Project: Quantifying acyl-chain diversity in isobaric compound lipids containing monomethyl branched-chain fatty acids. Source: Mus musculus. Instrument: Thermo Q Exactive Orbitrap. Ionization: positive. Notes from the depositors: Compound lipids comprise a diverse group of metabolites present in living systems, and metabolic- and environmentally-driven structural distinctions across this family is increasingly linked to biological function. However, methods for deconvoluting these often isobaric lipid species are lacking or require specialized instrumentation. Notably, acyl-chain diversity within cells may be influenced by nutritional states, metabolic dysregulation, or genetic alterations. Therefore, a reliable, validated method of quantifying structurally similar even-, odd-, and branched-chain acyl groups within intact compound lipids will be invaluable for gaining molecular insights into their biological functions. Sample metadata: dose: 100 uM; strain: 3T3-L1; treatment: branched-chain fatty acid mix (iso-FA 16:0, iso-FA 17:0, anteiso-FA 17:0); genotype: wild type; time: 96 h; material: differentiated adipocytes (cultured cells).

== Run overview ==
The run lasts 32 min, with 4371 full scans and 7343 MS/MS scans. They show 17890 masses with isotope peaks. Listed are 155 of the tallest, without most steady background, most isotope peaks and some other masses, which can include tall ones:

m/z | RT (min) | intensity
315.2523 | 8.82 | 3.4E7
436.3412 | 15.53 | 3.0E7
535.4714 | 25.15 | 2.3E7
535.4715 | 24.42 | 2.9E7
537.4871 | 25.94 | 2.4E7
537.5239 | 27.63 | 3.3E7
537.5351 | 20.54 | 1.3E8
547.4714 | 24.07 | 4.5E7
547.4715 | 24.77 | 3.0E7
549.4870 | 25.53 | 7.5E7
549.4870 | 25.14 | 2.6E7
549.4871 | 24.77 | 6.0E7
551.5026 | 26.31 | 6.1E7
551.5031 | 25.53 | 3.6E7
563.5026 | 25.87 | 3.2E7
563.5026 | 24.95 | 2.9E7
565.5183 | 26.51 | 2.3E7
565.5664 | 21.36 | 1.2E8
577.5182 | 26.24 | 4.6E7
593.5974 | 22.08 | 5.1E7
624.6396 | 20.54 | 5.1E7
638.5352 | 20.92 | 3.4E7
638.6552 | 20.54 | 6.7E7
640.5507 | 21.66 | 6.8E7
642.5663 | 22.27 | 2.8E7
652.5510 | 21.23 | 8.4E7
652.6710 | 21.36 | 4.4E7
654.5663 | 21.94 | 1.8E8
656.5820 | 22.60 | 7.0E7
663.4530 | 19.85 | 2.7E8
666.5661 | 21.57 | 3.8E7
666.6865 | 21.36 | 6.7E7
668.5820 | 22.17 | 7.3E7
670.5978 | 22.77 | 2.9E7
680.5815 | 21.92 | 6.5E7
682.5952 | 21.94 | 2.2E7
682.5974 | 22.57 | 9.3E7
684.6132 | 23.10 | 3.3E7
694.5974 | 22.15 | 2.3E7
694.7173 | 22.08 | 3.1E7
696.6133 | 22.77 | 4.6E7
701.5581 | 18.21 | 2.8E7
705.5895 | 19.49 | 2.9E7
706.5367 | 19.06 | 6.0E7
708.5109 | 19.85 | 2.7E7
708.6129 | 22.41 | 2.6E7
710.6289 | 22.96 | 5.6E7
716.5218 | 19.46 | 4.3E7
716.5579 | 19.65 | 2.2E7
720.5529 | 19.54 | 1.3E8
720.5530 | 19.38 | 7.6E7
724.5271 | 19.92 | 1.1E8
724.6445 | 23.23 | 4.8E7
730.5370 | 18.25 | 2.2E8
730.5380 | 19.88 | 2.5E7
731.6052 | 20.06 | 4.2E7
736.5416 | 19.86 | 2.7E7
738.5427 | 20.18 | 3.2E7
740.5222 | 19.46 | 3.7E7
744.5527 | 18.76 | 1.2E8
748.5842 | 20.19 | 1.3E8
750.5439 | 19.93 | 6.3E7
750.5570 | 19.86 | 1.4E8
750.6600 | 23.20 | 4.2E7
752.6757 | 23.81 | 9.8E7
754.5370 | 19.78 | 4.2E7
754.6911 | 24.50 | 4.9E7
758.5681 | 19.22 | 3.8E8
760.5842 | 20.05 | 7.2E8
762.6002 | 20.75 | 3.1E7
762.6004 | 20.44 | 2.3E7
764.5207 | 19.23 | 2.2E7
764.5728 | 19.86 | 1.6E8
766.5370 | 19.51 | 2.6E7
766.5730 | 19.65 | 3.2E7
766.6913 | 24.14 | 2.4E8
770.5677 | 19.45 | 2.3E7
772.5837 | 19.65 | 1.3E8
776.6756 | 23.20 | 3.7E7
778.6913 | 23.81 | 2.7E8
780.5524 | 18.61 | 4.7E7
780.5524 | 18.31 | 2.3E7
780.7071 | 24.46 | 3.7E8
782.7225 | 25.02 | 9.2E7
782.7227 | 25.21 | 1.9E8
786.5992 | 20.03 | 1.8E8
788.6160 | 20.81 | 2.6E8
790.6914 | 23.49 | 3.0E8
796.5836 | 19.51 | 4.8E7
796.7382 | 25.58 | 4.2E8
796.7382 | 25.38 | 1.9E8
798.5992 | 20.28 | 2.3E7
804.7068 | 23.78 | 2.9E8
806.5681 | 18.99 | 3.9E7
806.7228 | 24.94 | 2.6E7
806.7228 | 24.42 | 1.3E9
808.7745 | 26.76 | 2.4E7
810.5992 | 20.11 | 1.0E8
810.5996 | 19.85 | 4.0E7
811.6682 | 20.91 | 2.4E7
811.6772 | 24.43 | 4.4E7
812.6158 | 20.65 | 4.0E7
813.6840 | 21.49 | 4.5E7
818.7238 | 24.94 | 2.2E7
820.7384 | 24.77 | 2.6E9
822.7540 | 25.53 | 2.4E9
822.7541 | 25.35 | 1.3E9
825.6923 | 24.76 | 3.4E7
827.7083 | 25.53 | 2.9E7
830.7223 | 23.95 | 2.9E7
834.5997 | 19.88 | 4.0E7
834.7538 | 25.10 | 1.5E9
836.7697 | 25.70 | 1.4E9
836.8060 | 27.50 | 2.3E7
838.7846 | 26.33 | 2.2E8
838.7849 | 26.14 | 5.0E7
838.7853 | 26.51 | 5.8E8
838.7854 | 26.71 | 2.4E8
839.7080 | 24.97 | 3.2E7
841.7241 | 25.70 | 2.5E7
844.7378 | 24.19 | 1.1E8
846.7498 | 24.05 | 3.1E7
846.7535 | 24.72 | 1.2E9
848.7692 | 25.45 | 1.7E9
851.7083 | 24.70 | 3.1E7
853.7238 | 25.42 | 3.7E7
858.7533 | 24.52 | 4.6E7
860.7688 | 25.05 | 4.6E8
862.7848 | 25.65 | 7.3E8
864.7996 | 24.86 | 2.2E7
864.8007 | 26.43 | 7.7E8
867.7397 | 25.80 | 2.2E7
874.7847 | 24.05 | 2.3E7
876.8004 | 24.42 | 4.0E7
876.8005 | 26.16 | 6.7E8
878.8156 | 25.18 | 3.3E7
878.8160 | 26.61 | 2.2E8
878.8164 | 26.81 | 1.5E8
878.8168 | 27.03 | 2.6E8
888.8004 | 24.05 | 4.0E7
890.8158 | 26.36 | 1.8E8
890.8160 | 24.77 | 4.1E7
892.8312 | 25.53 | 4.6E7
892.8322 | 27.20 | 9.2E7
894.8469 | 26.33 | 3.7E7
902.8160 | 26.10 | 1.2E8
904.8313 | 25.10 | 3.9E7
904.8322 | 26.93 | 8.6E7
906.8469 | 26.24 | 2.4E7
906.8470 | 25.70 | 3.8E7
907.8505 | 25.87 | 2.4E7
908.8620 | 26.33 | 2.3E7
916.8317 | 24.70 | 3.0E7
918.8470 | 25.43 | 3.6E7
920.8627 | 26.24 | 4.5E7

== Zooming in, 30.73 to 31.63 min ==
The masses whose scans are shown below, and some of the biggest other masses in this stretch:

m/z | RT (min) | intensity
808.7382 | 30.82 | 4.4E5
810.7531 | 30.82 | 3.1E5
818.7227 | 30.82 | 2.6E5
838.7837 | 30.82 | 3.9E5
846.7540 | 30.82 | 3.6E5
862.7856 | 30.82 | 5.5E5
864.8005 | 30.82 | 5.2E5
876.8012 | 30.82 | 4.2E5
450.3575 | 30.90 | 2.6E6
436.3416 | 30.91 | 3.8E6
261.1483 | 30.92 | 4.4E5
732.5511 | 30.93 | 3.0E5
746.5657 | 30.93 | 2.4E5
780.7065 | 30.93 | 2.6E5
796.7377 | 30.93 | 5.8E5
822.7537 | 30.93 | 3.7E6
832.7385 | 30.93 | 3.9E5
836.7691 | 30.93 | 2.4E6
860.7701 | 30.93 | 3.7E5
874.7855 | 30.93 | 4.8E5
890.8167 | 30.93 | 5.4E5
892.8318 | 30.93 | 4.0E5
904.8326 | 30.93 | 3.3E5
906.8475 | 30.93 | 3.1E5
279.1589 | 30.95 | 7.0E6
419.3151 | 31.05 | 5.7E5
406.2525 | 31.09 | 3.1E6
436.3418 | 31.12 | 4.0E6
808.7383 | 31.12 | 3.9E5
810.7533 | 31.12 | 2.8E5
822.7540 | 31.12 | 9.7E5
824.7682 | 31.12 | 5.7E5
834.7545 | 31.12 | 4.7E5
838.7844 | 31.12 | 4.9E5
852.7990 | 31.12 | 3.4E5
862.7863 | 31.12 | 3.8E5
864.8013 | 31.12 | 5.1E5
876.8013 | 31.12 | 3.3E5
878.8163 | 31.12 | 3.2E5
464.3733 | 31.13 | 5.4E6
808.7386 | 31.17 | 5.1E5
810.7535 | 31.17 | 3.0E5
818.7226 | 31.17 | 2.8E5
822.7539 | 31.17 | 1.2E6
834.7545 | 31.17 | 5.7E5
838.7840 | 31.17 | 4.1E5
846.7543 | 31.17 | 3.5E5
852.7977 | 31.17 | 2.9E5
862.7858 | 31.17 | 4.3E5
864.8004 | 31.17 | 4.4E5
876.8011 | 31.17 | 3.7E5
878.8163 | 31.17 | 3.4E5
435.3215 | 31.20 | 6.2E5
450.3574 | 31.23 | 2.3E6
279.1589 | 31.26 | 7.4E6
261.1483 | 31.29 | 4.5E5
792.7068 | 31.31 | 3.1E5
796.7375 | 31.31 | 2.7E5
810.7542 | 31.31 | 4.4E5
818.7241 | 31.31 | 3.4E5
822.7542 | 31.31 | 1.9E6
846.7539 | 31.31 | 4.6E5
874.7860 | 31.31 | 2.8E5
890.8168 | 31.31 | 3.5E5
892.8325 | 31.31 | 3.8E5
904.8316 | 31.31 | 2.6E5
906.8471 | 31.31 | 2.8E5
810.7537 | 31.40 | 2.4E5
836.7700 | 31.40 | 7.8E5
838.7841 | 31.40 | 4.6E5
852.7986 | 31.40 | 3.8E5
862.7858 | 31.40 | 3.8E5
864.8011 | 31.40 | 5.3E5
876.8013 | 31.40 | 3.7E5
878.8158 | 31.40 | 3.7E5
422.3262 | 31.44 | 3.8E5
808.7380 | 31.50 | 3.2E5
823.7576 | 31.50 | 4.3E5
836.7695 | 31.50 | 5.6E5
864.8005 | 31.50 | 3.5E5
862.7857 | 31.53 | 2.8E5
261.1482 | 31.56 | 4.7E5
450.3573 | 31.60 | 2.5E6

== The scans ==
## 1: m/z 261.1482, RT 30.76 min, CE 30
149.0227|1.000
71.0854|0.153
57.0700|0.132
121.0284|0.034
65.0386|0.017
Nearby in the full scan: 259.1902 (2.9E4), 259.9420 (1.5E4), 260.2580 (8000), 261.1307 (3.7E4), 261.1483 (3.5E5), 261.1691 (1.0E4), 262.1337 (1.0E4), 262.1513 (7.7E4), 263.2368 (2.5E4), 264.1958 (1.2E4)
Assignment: The ion is C16H21O3+.
Peak formulas, by exact mass:
- 57.0700 C4H9+
- 71.0854 C5H11+ loss of C11H10O3
- 149.0227 C8H5O3+ loss of C8H16

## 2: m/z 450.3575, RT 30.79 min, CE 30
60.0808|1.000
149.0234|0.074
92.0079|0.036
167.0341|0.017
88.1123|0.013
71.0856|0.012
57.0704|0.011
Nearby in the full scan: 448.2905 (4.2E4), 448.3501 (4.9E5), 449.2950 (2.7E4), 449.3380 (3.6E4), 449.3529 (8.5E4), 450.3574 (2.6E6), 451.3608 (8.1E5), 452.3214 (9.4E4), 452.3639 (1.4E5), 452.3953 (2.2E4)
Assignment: The ion is C27H48NO4+.
Peak formulas, by exact mass:
- 60.0808 C3H10N+
- 149.0234 C8H5O3+

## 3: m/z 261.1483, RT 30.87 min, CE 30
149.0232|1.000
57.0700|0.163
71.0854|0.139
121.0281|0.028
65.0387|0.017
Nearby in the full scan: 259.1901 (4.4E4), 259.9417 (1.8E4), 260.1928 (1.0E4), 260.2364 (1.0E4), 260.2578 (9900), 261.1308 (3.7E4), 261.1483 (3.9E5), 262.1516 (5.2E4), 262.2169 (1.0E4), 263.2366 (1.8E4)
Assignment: The ion is C16H21O3+. Class: Benzene and substituted derivatives.
Peak formulas, by exact mass:
- 57.0700 C4H9+
- 71.0854 C5H11+ loss of C11H10O3
- 149.0232 C8H5O3+ loss of C8H16

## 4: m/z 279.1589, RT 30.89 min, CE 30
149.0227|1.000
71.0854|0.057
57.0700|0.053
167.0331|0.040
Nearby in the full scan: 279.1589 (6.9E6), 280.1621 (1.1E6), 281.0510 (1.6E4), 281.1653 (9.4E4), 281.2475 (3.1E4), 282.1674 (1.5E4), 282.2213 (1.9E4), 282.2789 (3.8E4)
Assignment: [M+H]+ of C16H22O4; best candidate, uncertain: MEHP, CCCCC(CC)COC(=O)c1ccccc1C(=O)O. Class: Benzene and substituted derivatives.
Peak formulas, by exact mass:
- 57.0700 C4H9+
- 71.0854 C5H11+
- 149.0227 C8H5O3+ loss of C8H18O
- 167.0331 C8H7O4+ loss of C8H16
Candidates for C16H22O4 [M+H]+, with the chance of each:
- MEHP, CCCCC(CC)COC(=O)c1ccccc1C(=O)O 67%
- Octyl hydrogen phthalate, CCCCCCCCOC(=O)c1ccccc1C(=O)O 4%
- other 29%

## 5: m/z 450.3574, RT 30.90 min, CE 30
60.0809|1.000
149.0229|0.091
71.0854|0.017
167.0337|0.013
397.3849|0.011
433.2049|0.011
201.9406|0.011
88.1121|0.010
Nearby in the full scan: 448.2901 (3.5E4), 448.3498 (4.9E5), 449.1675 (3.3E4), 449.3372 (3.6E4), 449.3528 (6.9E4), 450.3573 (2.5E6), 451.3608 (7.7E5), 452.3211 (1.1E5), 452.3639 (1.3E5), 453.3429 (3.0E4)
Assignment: The ion is C27H48NO4+.
Peak formulas, by exact mass:
- 60.0809 C3H10N+
- 149.0229 C8H5O3+

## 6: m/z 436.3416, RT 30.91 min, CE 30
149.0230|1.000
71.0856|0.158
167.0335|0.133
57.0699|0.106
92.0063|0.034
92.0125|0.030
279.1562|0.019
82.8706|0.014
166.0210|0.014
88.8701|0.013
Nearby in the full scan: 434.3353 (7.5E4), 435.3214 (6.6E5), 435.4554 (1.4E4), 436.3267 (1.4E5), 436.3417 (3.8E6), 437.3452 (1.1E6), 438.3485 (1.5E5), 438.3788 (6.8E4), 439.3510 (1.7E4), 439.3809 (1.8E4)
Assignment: Ion C26H46NO4+, likely [M+NH4]+ of C26H42O4; structure open. Class: Benzene and substituted derivatives.
Peak formulas, by exact mass:
- 57.0699 C4H9+
- 71.0856 C5H11+
- 149.0230 C8H5O3+
- 167.0335 C8H7O4+
Candidates for C26H42O4 [M+NH4]+, with the chance of each:
- Dinonyl phthalate, CCCCCCCCCOC(=O)c1ccccc1C(=O)OCCCCCCCCC 11%
- Octyl decyl phthalate, CCCCCCCCCCOC(=O)c1ccccc1C(=O)OCCCCCCCC 5%
- 1-O-heptyl 2-O-undecyl benzene-1,2-dicarboxylate, CCCCCCCCCCCOC(=O)c1ccccc1C(=O)OCCCCCCC 4%
- bis(2-ethylheptyl) benzene-1,2-dicarboxylate, CCCCCC(CC)COC(=O)c1ccccc1C(=O)OCC(CC)CCCCC 3%
- other 77%

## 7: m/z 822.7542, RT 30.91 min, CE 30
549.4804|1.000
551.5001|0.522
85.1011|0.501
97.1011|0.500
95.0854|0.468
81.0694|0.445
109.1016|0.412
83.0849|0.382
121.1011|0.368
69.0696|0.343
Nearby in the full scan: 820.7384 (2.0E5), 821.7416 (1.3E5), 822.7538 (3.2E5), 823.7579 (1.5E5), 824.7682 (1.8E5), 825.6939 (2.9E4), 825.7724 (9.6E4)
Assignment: The ion is C51H100NO6+. Class: Glycerolipids.
Peak formulas, by exact mass:
- 69.0696 C5H9+
- 81.0694 C6H9+
- 83.0849 C6H11+
- 85.1011 C6H13+
- 95.0854 C7H11+
- 97.1011 C7H13+
- 109.1016 C8H13+
- 121.1011 C9H13+
- 551.5001 C35H67O4+

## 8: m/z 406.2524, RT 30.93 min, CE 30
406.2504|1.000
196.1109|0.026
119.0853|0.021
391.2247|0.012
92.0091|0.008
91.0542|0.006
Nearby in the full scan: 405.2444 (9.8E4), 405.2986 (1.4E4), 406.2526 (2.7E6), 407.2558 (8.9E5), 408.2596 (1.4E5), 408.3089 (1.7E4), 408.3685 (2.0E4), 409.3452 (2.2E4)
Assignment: [M+H]+ of C30H31N; best candidate, uncertain: diAMS, CC(C)(c1ccccc1)c1ccc(Nc2ccc(C(C)(C)c3ccccc3)cc2)cc1. Class: Benzene and substituted derivatives.
Peak formulas, by exact mass:
- 91.0542 C7H7+
- 119.0853 C9H11+
- 196.1109 C14H14N+
- 406.2504 C30H32N+ precursor
Candidates for C30H31N [M+H]+, with the chance of each:
- diAMS, CC(C)(c1ccccc1)c1ccc(Nc2ccc(C(C)(C)c3ccccc3)cc2)cc1 68%
- other 32%

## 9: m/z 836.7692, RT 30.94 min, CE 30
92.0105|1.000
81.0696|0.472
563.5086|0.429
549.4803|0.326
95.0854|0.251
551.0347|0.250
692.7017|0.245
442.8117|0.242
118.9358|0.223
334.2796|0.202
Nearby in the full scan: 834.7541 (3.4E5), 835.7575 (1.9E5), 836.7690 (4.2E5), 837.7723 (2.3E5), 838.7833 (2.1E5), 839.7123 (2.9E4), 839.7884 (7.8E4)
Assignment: Ion formula probably C52H102NO6+.
Peak formulas, by exact mass:
- 81.0696 C6H9+
- 95.0854 C7H11+

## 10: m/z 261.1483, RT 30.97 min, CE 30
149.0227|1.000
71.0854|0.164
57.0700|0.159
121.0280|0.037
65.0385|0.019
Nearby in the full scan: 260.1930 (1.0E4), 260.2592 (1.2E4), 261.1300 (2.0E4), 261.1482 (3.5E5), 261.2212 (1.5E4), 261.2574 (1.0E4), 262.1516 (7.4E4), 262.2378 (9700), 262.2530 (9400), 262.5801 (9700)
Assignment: The ion is C16H21O3+. Class: Benzene and substituted derivatives.
Peak formulas, by exact mass:
- 57.0700 C4H9+
- 71.0854 C5H11+ loss of C11H10O3
- 149.0227 C8H5O3+ loss of C8H16

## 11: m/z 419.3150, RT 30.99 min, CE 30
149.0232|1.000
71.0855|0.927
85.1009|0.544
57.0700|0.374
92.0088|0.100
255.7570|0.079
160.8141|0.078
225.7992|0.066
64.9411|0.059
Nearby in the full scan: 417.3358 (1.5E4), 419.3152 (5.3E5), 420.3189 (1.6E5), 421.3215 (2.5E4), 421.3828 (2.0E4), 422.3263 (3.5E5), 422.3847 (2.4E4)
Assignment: Ion C26H43O4+, likely [M+H]+ of C26H42O4; structure open. Class: Benzene and substituted derivatives.
Peak formulas, by exact mass:
- 57.0700 C4H9+
- 71.0855 C5H11+
- 85.1009 C6H13+
- 149.0232 C8H5O3+

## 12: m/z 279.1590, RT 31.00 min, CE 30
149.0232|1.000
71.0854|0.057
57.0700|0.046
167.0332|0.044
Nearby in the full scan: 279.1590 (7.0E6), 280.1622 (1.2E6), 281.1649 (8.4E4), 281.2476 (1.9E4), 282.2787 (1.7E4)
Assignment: [M+H]+ of C16H22O4; best candidate, uncertain: MEHP, CCCCC(CC)COC(=O)c1ccccc1C(=O)O.
Peak formulas, by exact mass:
- 57.0700 C4H9+
- 71.0854 C5H11+
- 149.0232 C8H5O3+ loss of C8H18O
- 167.0332 C8H7O4+ loss of C8H16
Candidates for C16H22O4 [M+H]+, with the chance of each:
- MEHP, CCCCC(CC)COC(=O)c1ccccc1C(=O)O 67%
- Octyl hydrogen phthalate, CCCCCCCCOC(=O)c1ccccc1C(=O)O 4%
- other 29%

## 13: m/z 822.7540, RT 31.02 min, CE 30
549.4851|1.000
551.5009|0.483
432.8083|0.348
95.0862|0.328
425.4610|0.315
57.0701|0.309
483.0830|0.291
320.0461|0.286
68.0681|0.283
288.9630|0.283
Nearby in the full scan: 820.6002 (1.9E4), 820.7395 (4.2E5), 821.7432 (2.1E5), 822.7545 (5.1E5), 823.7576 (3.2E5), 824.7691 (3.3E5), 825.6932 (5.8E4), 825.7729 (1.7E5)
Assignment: Level 3: TG 48:1 | C51H96O6 | [M+NH4]+. Sum composition; the individual chains are not resolved.
Peak formulas, by exact mass:
- 57.0701 C4H9+
- 95.0862 C7H11+
- 549.4851 C35H65O4+
- 551.5009 C35H67O4+

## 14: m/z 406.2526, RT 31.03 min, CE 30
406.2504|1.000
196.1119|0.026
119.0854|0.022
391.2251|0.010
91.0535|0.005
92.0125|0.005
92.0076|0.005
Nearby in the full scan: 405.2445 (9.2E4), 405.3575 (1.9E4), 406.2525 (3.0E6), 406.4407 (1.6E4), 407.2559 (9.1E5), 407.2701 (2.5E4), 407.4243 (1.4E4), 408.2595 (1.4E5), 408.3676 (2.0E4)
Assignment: [M+H]+ of C30H31N; best candidate, uncertain: diAMS, CC(C)(c1ccccc1)c1ccc(Nc2ccc(C(C)(C)c3ccccc3)cc2)cc1.
Peak formulas, by exact mass:
- 91.0535 C7H7+
- 119.0854 C9H11+
- 196.1119 C14H14N+
- 406.2504 C30H32N+ precursor
Candidates for C30H31N [M+H]+, with the chance of each:
- diAMS, CC(C)(c1ccccc1)c1ccc(Nc2ccc(C(C)(C)c3ccccc3)cc2)cc1 68%
- other 32%

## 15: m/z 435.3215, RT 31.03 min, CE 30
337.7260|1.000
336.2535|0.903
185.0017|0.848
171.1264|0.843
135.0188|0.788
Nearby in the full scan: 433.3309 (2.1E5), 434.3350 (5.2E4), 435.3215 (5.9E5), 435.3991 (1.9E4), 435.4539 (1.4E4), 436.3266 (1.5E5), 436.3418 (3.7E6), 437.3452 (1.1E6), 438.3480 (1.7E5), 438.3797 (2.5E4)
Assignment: Ion formula probably C25H43N2O4+.

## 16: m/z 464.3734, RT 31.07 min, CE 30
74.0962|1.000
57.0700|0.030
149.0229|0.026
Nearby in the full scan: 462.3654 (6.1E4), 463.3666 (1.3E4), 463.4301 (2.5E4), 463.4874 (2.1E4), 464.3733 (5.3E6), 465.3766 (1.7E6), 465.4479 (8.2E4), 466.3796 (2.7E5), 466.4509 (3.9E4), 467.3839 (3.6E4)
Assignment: Ion formula probably C28H50NO4+.
Peak formulas, by exact mass:
- 74.0962 C4H12N+

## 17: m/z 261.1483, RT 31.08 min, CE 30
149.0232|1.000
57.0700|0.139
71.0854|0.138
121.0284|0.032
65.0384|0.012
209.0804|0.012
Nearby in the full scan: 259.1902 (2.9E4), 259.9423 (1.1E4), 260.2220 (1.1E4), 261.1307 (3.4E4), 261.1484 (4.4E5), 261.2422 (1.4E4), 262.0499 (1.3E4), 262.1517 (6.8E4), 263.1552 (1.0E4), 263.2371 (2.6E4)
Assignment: The ion is C16H21O3+.
Peak formulas, by exact mass:
- 57.0700 C4H9+
- 71.0854 C5H11+ loss of C11H10O3
- 149.0232 C8H5O3+ loss of C8H16

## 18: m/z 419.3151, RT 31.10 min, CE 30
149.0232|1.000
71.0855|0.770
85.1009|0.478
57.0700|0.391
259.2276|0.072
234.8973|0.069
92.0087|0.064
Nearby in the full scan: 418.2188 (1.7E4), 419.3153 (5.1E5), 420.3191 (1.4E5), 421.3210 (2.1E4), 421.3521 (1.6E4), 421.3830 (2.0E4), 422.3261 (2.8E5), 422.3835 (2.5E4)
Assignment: Ion C26H43O4+, likely [M+H]+ of C26H42O4; structure open. Class: Benzene and substituted derivatives.
Peak formulas, by exact mass:
- 57.0700 C4H9+
- 71.0855 C5H11+
- 85.1009 C6H13+
- 149.0232 C8H5O3+

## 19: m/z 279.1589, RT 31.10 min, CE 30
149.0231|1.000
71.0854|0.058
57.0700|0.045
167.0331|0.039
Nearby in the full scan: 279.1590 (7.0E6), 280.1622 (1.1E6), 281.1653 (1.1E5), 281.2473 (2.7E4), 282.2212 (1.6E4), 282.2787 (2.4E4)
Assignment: [M+H]+ of C16H22O4; best candidate, uncertain: MEHP, CCCCC(CC)COC(=O)c1ccccc1C(=O)O.
Peak formulas, by exact mass:
- 57.0700 C4H9+
- 71.0854 C5H11+
- 149.0231 C8H5O3+ loss of C8H18O
Candidates for C16H22O4 [M+H]+, with the chance of each:
- MEHP, CCCCC(CC)COC(=O)c1ccccc1C(=O)O 67%
- Octyl hydrogen phthalate, CCCCCCCCOC(=O)c1ccccc1C(=O)O 4%
- other 29%

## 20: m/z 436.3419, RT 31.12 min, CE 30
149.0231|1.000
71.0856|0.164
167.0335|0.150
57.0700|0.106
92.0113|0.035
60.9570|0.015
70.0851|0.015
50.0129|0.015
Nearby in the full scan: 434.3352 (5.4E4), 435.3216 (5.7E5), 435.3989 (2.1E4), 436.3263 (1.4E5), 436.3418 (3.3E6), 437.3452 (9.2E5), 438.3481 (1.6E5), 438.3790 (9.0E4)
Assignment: Ion C26H46NO4+, likely [M+NH4]+ of C26H42O4; structure open.
Peak formulas, by exact mass:
- 57.0700 C4H9+
- 71.0856 C5H11+
- 149.0231 C8H5O3+
- 167.0335 C8H7O4+
Candidates for C26H42O4 [M+NH4]+, with the chance of each:
- Dinonyl phthalate, CCCCCCCCCOC(=O)c1ccccc1C(=O)OCCCCCCCCC 11%
- Octyl decyl phthalate, CCCCCCCCCCOC(=O)c1ccccc1C(=O)OCCCCCCCC 5%
- 1-O-heptyl 2-O-undecyl benzene-1,2-dicarboxylate, CCCCCCCCCCCOC(=O)c1ccccc1C(=O)OCCCCCCC 4%
- bis(2-ethylheptyl) benzene-1,2-dicarboxylate, CCCCCC(CC)COC(=O)c1ccccc1C(=O)OCC(CC)CCCCC 3%
- other 77%

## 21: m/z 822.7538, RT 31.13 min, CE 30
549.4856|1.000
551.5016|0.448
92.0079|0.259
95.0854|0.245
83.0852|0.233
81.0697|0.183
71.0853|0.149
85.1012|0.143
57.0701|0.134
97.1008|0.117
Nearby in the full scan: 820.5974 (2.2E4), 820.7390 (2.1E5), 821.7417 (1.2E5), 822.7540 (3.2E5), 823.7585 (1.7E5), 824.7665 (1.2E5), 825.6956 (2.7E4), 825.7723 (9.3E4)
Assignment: triacylglycerol; TG 48:1; C51H96O6; [M+NH4]+. Sum composition; the individual chains are not resolved.
Peak formulas, by exact mass:
- 57.0701 C4H9+
- 71.0853 C5H11+
- 81.0697 C6H9+
- 83.0852 C6H11+
- 85.1012 C6H13+
- 95.0854 C7H11+
- 97.1008 C7H13+
- 549.4856 C35H65O4+
- 551.5016 C35H67O4+

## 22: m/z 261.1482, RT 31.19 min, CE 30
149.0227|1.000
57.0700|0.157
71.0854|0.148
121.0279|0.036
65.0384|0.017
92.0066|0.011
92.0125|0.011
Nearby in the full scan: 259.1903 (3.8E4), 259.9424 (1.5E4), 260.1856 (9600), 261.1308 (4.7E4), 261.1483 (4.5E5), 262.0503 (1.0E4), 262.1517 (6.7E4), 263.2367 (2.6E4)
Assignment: The ion is C16H21O3+. Class: Benzene and substituted derivatives.
Peak formulas, by exact mass:
- 57.0700 C4H9+
- 71.0854 C5H11+ loss of C11H10O3
- 149.0227 C8H5O3+ loss of C8H16

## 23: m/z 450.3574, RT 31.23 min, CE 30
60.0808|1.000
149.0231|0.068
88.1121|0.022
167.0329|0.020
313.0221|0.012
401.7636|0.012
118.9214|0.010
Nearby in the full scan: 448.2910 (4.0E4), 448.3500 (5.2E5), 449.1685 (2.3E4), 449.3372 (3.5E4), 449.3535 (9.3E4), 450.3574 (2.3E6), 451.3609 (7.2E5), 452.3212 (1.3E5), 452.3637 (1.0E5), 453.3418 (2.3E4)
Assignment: The ion is C27H48NO4+.
Peak formulas, by exact mass:
- 60.0808 C3H10N+
- 149.0231 C8H5O3+

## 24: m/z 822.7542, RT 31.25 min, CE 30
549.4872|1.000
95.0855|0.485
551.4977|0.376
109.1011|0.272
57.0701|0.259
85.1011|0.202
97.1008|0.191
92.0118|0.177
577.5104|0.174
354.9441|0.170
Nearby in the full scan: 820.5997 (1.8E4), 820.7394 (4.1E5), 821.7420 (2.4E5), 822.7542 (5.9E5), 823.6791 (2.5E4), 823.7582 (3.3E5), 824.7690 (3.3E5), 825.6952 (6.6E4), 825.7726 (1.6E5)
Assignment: Ion C51H100NO6+, likely [M+NH4]+ of C51H96O6; structure open.
Peak formulas, by exact mass:
- 57.0701 C4H9+
- 85.1011 C6H13+
- 95.0855 C7H11+
- 97.1008 C7H13+
- 109.1011 C8H13+
- 549.4872 C35H65O4+

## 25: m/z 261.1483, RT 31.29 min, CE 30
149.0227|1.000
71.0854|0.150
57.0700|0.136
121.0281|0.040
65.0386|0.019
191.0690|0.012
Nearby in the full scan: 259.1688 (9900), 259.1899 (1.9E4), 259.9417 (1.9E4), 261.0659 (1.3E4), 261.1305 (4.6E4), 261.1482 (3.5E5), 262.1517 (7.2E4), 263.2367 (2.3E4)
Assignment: The ion is C16H21O3+.
Peak formulas, by exact mass:
- 57.0700 C4H9+
- 71.0854 C5H11+ loss of C11H10O3
- 121.0281 C7H5O2+ loss of C9H16O
- 149.0227 C8H5O3+ loss of C8H16

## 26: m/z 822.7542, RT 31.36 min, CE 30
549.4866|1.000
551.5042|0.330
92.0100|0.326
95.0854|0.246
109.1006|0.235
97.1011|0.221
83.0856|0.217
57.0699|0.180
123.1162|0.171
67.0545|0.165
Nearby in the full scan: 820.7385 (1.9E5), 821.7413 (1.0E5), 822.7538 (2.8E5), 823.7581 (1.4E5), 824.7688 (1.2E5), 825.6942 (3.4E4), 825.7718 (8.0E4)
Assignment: triacylglycerol; TG 48:1; C51H96O6; [M+NH4]+. Sum composition; the individual chains are not resolved.
Peak formulas, by exact mass:
- 57.0699 C4H9+
- 67.0545 C5H7+
- 83.0856 C6H11+
- 95.0854 C7H11+
- 97.1011 C7H13+
- 109.1006 C8H13+
- 123.1162 C9H15+
- 549.4866 C35H65O4+

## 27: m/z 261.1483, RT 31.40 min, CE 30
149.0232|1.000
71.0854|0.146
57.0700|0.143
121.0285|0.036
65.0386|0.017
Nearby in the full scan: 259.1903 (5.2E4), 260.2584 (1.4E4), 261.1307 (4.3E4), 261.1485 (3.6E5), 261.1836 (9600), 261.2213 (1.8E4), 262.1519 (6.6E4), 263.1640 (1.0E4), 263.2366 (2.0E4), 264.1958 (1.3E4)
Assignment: The ion is C16H21O3+.
Peak formulas, by exact mass:
- 57.0700 C4H9+
- 71.0854 C5H11+ loss of C11H10O3
- 149.0232 C8H5O3+ loss of C8H16

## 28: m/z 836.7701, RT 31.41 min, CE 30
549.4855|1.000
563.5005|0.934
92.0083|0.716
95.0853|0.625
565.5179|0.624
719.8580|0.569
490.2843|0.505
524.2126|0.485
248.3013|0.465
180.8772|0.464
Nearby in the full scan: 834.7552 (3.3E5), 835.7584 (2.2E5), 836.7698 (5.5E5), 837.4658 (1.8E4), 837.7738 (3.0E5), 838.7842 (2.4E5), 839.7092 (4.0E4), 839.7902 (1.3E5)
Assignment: Lipid: TG 49:1 (C52H98O6, [M+NH4]+).
Peak formulas, by exact mass:
- 95.0853 C7H11+
- 549.4855 C35H65O4+
- 563.5005 C36H67O4+
- 565.5179 C36H69O4+

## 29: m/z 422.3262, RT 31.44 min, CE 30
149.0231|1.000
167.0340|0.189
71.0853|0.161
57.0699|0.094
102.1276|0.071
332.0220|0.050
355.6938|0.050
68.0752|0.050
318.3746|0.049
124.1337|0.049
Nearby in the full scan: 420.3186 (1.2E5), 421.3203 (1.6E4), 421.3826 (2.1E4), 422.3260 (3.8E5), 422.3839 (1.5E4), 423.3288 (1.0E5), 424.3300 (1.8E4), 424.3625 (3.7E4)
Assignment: Ion C25H44NO4+, likely [M+NH4]+ of C25H40O4; structure open.
Peak formulas, by exact mass:
- 57.0699 C4H9+
- 71.0853 C5H11+
- 149.0231 C8H5O3+
- 167.0340 C8H7O4+

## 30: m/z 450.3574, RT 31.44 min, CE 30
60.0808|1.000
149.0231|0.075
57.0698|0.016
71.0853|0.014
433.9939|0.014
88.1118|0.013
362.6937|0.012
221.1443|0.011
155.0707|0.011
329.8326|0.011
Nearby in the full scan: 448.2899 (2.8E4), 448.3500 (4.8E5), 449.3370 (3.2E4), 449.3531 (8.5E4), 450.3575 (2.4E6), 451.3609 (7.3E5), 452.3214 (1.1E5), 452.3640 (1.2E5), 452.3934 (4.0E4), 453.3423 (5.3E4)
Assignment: Ion formula probably C27H48NO4+.
Peak formulas, by exact mass:
- 60.0808 C3H10N+
- 149.0231 C8H5O3+

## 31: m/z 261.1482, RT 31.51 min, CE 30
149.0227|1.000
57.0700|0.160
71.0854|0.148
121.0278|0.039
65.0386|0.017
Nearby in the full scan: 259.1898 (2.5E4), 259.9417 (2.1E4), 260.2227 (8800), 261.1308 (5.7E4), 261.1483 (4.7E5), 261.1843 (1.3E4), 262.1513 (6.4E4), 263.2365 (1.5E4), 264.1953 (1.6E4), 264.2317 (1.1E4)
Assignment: The ion is C16H21O3+.
Peak formulas, by exact mass:
- 57.0700 C4H9+
- 71.0854 C5H11+ loss of C11H10O3
- 149.0227 C8H5O3+ loss of C8H16

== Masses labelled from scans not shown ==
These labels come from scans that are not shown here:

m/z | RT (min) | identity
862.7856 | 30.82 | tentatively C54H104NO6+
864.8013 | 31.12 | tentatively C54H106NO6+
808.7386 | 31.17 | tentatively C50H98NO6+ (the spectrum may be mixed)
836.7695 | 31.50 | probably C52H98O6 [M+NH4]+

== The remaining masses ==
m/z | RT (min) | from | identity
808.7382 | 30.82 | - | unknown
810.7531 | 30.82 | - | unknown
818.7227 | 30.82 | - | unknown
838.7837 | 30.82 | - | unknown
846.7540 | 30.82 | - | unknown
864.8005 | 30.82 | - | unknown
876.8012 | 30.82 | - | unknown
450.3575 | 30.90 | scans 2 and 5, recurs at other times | C27H48NO4+ (perhaps background, or a peak's tail)
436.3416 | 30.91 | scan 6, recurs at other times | probably C26H42O4 [M+NH4]+ (perhaps background, or a peak's tail)
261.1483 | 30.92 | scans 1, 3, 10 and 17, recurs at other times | C16H21O3+ (perhaps background, or a peak's tail)
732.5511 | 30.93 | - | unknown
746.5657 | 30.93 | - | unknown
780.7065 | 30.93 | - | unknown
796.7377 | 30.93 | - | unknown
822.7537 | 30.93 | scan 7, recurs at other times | C51H100NO6+ (perhaps background, or a peak's tail)
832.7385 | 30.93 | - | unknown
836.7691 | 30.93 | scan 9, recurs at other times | tentatively C52H102NO6+ (perhaps background, or a peak's tail)
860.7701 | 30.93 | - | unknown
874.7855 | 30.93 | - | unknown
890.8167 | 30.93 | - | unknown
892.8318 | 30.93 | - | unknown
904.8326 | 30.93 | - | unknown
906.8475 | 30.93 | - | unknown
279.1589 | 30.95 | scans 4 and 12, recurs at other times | tentatively MEHP, C16H22O4 [M+H]+, usually a lab contaminant (perhaps background, or a peak's tail)
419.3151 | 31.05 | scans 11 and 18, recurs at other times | probably C26H42O4 [M+H]+ (perhaps background, or a peak's tail)
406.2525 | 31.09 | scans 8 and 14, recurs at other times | tentatively diAMS, C30H31N [M+H]+, usually a lab contaminant (perhaps background, or a peak's tail)
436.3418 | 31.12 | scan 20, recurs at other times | probably C26H42O4 [M+NH4]+ (perhaps background, or a peak's tail)
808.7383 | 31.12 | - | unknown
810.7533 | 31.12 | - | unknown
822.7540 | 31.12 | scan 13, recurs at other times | TG 48:1, C51H96O6 [M+NH4]+ (perhaps background, or a peak's tail)
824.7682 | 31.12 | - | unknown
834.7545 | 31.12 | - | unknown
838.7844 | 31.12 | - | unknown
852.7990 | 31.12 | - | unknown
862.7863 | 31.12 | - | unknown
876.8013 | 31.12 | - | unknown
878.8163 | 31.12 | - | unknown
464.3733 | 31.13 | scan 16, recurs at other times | tentatively C28H50NO4+ (perhaps background, or a peak's tail)
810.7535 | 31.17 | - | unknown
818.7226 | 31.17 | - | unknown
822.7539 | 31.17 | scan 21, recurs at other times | TG 48:1, C51H96O6 [M+NH4]+ (perhaps background, or a peak's tail)
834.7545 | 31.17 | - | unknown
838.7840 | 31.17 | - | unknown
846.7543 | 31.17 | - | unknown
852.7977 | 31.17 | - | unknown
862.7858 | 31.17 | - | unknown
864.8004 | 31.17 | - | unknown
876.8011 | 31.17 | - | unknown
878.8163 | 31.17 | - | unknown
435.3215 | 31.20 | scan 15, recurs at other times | tentatively C25H43N2O4+ (perhaps background, or a peak's tail)
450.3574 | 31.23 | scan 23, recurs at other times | C27H48NO4+ (perhaps background, or a peak's tail)
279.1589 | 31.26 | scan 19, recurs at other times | tentatively MEHP, C16H22O4 [M+H]+, usually a lab contaminant (perhaps background, or a peak's tail)
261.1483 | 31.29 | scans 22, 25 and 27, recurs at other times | C16H21O3+ (perhaps background, or a peak's tail)
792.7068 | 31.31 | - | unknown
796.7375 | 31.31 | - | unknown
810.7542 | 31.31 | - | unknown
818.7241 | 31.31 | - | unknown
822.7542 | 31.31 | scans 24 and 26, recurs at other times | TG 48:1, C51H96O6 [M+NH4]+ (perhaps background, or a peak's tail)
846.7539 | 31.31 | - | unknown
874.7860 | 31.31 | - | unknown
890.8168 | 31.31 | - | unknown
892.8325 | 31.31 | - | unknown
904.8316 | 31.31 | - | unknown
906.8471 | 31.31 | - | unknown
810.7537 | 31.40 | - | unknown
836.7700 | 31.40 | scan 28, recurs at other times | TG 49:1, C52H98O6 [M+NH4]+ (perhaps background, or a peak's tail)
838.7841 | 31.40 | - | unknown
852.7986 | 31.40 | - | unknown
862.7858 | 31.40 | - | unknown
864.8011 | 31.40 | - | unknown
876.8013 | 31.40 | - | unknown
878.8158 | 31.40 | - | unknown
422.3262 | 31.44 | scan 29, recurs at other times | probably C25H40O4 [M+NH4]+ (perhaps background, or a peak's tail)
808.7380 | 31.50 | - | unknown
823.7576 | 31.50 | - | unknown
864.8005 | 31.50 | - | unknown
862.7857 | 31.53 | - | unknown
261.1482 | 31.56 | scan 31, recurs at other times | C16H21O3+ (perhaps background, or a peak's tail)
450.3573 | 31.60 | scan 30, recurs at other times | tentatively C27H48NO4+ (perhaps background, or a peak's tail)